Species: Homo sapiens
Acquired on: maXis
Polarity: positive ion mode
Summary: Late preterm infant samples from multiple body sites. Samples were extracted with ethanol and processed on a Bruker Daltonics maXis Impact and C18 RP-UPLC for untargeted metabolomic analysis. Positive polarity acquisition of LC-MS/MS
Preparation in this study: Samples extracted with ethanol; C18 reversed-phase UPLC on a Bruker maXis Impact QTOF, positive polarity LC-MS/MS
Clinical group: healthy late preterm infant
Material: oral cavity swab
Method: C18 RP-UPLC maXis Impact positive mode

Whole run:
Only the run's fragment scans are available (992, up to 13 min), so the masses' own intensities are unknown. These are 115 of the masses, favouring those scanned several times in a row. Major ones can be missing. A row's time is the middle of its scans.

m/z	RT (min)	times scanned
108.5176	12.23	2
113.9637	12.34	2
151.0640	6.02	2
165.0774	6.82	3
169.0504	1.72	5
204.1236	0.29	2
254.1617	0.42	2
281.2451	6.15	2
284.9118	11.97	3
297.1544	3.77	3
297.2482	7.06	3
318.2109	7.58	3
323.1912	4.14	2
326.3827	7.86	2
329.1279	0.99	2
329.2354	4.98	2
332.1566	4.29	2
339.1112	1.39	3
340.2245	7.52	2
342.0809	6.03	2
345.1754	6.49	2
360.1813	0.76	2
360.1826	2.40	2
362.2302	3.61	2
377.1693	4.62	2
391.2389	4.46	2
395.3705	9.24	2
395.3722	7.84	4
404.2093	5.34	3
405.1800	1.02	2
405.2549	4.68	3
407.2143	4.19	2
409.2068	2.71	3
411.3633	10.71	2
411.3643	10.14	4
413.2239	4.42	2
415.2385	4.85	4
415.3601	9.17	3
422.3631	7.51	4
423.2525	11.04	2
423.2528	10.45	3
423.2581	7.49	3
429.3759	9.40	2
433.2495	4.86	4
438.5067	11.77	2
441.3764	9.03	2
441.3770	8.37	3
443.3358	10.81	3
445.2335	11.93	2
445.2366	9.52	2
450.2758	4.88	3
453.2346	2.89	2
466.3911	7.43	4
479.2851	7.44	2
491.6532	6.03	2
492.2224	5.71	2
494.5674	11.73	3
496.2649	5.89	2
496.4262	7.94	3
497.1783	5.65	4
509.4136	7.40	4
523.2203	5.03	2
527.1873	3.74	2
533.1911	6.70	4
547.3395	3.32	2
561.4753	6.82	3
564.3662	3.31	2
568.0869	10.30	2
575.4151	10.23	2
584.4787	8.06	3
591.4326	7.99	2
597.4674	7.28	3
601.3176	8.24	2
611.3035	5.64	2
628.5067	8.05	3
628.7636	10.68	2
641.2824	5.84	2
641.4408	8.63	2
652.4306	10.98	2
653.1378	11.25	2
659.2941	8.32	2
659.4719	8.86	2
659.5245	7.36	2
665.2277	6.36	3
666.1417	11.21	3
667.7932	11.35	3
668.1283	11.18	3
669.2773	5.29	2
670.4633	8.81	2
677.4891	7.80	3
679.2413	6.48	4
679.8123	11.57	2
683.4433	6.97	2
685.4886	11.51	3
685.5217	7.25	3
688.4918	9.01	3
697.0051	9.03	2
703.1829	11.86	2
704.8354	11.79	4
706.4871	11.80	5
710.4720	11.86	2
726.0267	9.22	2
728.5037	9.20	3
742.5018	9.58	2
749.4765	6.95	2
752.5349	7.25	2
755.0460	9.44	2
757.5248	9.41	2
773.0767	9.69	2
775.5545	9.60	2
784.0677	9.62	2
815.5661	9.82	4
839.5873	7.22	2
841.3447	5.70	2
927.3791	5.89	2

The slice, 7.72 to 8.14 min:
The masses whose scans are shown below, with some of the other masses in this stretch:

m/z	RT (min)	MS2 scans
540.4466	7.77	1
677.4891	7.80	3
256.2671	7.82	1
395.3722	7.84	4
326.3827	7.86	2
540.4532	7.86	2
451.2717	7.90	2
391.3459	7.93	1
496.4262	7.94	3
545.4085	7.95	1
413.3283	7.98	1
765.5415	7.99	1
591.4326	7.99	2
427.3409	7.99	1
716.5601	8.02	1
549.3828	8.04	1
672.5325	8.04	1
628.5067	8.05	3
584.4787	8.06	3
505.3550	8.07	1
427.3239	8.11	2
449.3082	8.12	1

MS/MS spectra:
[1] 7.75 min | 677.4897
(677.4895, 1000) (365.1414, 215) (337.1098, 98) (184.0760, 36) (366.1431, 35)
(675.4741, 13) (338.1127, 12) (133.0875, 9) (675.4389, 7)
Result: Ion formula probably C34H70NaO11+. This ion alone may not settle the call.

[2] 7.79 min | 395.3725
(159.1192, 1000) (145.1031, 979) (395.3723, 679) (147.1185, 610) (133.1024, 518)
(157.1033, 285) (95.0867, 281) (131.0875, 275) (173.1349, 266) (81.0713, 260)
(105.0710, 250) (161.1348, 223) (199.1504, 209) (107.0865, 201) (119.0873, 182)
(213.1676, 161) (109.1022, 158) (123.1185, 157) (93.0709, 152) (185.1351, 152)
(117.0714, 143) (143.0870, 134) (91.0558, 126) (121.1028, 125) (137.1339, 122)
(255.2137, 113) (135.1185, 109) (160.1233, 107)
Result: Ion formula probably C29H47+. Class: Steroids and steroid derivatives. This scan alone may not settle the call.

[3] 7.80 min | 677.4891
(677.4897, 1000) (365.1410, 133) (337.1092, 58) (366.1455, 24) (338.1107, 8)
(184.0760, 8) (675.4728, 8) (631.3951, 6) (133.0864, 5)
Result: Ion formula probably C34H70NaO11+. This ion alone may not settle the call.

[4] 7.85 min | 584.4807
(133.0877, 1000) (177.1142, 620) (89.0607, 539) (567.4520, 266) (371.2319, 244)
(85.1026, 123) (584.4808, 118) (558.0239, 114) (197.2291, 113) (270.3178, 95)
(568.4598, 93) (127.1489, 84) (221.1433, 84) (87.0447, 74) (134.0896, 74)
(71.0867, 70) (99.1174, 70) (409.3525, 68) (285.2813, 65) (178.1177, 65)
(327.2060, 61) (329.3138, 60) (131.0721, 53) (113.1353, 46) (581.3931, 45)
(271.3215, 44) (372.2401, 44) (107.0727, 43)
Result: Ion formula probably C30H66NO9+. This scan alone may not settle the call.
Structure candidates for C30H62O9 [M+NH4]+, most likely first: CCCCCCCCCCCCCCOCCOCCOCCOCCOCCOCCOCCOCCO (0.32) | none of these (0.68)

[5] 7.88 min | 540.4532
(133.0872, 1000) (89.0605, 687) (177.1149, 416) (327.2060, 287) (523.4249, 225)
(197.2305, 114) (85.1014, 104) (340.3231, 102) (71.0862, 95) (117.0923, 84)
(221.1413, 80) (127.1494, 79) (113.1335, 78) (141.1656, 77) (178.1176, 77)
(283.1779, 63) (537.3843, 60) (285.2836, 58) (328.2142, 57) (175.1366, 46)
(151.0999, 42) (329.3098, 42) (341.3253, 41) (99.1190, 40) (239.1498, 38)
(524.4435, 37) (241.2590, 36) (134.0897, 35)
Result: Ion formula probably C28H62NO8+. This scan alone may not settle the call.

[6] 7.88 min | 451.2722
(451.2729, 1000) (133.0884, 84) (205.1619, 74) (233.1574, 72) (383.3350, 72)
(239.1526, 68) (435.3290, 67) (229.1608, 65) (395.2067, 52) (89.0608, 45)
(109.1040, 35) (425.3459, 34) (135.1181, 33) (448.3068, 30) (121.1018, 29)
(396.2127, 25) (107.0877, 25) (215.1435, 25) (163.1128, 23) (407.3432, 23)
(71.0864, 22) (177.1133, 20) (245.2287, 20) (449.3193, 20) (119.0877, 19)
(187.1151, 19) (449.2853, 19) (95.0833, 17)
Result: Ion formula probably C23H40NaO7+. This ion alone may not settle the call.

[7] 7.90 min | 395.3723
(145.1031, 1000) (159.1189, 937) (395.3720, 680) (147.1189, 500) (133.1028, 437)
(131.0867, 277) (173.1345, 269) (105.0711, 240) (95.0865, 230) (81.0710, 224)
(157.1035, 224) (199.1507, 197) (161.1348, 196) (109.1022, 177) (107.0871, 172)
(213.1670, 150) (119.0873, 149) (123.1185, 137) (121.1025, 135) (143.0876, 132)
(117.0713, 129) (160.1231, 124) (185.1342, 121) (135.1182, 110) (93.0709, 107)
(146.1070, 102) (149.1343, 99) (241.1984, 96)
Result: Ion formula probably C29H47+. This scan alone may not settle the call.

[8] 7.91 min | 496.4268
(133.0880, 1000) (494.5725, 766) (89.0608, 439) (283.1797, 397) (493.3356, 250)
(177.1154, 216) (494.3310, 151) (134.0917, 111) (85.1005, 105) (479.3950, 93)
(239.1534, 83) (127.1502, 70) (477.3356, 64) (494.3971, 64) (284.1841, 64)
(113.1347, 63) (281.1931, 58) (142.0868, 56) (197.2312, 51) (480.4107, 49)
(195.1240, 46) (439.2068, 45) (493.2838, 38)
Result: Ion formula probably C26H58NO7+. This scan alone may not settle the call.

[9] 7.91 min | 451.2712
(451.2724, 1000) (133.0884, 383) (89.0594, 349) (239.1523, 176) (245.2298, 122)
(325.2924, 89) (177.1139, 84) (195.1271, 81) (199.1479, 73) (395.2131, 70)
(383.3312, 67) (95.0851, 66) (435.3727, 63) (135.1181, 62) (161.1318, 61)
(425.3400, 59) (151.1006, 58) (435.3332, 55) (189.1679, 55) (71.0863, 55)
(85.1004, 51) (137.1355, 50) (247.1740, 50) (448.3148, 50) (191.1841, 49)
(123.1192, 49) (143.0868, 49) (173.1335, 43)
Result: Ion formula probably C23H40NaO7+. This ion alone may not settle the call.

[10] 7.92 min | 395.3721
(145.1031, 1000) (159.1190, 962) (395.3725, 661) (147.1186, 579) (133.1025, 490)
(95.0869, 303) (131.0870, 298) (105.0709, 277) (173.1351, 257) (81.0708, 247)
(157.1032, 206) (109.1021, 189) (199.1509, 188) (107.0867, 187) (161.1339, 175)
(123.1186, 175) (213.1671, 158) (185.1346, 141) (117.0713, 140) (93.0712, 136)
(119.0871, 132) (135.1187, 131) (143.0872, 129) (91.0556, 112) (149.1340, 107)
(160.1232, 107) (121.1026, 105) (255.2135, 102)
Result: Ion formula probably C29H47+. This scan alone may not settle the call.

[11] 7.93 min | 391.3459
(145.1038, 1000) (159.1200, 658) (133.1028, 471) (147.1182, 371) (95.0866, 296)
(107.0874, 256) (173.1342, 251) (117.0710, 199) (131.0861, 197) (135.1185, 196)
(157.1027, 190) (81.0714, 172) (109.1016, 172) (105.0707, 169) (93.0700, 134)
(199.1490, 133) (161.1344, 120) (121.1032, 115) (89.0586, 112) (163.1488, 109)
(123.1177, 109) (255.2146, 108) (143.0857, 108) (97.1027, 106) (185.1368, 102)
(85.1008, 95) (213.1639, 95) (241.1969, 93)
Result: By mass alone: 135.1185 C10H15+, 121.1032 C9H13+, 107.0874 C8H11+, 95.0866 C7H11+, 81.0714 C6H9+.

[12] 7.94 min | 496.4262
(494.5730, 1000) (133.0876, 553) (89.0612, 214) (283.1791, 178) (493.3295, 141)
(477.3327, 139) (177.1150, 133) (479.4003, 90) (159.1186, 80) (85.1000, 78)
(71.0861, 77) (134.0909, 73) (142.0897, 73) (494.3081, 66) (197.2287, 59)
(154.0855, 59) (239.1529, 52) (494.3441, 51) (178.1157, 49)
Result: Ion formula probably C26H58NO7+. This scan alone may not settle the call.

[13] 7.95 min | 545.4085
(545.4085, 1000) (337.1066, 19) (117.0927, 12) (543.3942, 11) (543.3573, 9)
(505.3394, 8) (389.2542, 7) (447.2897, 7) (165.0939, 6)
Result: Ion formula probably C28H58NaO8+. This ion alone may not settle the call.

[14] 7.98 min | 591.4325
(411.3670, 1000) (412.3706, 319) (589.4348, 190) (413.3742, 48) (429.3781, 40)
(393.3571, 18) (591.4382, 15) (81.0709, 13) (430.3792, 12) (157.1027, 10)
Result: Ion C35H59O7+, likely [M+H]+ of C35H58O7; structure open. This scan alone may not settle the call.
Structure candidates for C35H58O7 [M+H]+, most likely first: CCC(CCC(C)C1CCC2C3C(=O)C=C4CC(OC5OC(CO)C(O)C(O)C5O)CCC4(C)C3CCC12C)C(C)C (0.34) | none of these (0.66)

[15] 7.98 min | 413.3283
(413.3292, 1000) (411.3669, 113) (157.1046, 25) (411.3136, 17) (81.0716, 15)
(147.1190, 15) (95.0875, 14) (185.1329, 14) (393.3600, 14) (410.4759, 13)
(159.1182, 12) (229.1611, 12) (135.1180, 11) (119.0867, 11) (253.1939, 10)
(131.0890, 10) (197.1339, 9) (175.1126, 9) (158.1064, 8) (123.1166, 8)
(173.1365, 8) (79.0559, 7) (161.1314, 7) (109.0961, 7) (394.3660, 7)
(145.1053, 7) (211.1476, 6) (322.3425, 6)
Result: By mass alone: 135.1180 C10H15+, 95.0875 C7H11+, 81.0716 C6H9+, 79.0559 C6H7+.

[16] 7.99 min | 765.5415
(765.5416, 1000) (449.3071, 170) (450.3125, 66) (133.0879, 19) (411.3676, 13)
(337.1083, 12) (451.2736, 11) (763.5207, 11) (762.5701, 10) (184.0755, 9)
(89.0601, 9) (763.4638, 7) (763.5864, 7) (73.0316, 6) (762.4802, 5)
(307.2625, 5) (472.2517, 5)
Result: Ion formula probably C42H79NaO8P+. This ion alone may not settle the call.

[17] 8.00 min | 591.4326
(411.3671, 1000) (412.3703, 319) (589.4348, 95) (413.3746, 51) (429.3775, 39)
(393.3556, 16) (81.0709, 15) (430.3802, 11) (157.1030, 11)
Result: Ion C35H59O7+, likely [M+H]+ of C35H58O7; structure open. This scan alone may not settle the call.
Structure candidates for C35H58O7 [M+H]+, most likely first: CCC(CCC(C)C1CCC2C3C(=O)C=C4CC(OC5OC(CO)C(O)C(O)C5O)CCC4(C)C3CCC12C)C(C)C (0.34) | none of these (0.66)

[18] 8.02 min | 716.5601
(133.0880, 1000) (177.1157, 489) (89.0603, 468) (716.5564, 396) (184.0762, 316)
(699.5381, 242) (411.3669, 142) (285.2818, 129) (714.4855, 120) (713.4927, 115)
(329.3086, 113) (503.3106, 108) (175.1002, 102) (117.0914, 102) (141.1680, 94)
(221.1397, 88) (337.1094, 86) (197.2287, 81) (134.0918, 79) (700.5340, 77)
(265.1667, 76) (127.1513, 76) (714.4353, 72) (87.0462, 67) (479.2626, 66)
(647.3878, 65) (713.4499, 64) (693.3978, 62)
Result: Losses from the precursor: NH3 to 699.5381. By mass alone: 89.0603 C4H9O2+.

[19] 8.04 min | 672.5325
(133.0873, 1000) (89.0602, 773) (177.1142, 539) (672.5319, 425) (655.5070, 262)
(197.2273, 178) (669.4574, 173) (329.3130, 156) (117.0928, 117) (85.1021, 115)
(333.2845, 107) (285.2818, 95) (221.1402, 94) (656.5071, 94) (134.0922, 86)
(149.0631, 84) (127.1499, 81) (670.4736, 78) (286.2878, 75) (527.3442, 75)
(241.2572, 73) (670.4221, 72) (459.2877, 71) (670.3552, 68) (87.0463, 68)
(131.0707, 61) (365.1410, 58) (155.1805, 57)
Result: Ion formula probably C34H74NO11+. This scan alone may not settle the call.
Structure candidates for C34H70O11 [M+NH4]+, most likely first: CCCCCCCCCCCCCCOCCOCCOCCOCCOCCOCCOCCOCCOCCOCCO (0.24) | CCCCCCCOCCOCCOCCOCCOCCOCCOCCOCCOCCOCCOCCCCCCC (0.04) | CCCCCCCCOCCOCCOCCOCCOCCOCCOCCOCCOCCOCCOCCCCCC (0.03) | none of these (0.69)

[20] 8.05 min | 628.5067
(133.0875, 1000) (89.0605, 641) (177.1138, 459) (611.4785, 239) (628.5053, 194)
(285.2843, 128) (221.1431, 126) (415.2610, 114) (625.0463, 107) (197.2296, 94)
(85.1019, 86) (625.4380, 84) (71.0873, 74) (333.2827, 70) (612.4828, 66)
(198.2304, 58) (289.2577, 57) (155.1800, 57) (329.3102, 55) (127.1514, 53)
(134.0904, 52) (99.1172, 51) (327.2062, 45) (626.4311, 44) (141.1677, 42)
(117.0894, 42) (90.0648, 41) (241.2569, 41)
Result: Ion formula probably C32H70NO10+. This scan alone may not settle the call.
Structure candidates for C32H66O10 [M+NH4]+, most likely first: CCCCCCCCCCCCCCOCCOCCOCCOCCOCCOCCOCCOCCOCCO (0.30) | CCCCCCCCOCCOCCOCCOCCOCCOCCOCCOCCOCCOCCCCCC (0.04) | CCCCCCCOCCOCCOCCOCCOCCOCCOCCOCCOCCOCCCCCCC (0.03) | none of these (0.63)

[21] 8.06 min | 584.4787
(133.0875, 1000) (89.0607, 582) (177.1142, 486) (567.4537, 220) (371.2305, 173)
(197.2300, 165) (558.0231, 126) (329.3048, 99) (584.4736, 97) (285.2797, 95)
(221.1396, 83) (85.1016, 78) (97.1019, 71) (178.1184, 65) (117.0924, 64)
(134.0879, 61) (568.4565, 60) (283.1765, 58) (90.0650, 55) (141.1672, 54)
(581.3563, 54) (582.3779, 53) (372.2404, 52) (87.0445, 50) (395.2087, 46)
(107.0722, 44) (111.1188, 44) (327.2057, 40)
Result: Fragments: 567.4537 C30H63O9+, 371.2305 C16H35O9+, 285.2797 C18H37O2+, 177.1142 C8H17O4+, 133.0875 C6H13O3+, 89.0607 C4H9O2+. [M+NH4]+ of C30H62O9; a weak lead is CCCCCCCCCCCCCCOCCOCCOCCOCCOCCOCCOCCOCCO or something close to it. Class: Organooxygen compounds.

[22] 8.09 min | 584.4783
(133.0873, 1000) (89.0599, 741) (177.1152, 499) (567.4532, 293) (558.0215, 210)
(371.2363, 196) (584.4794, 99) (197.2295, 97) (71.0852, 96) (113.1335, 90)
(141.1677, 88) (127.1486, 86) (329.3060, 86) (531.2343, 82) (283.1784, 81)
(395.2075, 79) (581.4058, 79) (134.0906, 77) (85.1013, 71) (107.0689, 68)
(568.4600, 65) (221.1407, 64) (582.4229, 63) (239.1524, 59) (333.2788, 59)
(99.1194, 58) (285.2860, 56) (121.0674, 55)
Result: Ion formula probably C30H66NO9+. This scan alone may not settle the call.

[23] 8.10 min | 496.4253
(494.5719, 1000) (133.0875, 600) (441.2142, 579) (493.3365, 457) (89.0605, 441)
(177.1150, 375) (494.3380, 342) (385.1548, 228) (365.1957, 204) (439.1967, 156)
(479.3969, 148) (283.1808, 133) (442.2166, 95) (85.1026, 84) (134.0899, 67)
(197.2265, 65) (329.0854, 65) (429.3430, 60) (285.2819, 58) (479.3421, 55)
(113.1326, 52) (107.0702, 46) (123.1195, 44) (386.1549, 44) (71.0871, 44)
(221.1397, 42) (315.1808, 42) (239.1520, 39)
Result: Ion formula probably C26H58NO7+. This scan alone may not settle the call. Some main peaks are unassigned, so the spectrum may be mixed.

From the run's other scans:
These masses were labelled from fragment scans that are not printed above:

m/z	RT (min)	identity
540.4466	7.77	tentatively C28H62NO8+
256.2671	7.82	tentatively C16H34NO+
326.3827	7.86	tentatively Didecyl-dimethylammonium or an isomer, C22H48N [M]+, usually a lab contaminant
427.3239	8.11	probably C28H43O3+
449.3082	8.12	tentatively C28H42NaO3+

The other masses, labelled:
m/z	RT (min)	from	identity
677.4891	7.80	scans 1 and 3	tentatively C34H70NaO11+
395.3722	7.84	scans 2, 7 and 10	tentatively C29H47+
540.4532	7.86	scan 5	tentatively C28H62NO8+, in a PEG-type series, so probably a contaminant
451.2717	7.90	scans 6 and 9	tentatively C23H40NaO7+
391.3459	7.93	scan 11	not assigned
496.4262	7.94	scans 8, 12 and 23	tentatively C26H58NO7+, in a PEG-type series, so probably a contaminant
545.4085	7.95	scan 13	tentatively C28H58NaO8+
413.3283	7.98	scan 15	not assigned
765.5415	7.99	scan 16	tentatively C42H79NaO8P+
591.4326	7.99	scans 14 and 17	probably C35H58O7 [M+H]+
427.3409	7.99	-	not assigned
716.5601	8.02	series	probably a PEG-type polymer or detergent, in a series with steps of C2H4O
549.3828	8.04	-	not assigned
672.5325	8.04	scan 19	tentatively C34H74NO11+, in a PEG-type series, so probably a contaminant
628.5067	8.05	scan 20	tentatively C32H70NO10+, in a PEG-type series, so probably a contaminant
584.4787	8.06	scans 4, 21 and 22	tentatively CCCCCCCCCCCCCCOCCOCCOCCOCCOCCOCCOCCOCCO or an isomer, C30H62O9 [M+NH4]+, usually a lab contaminant
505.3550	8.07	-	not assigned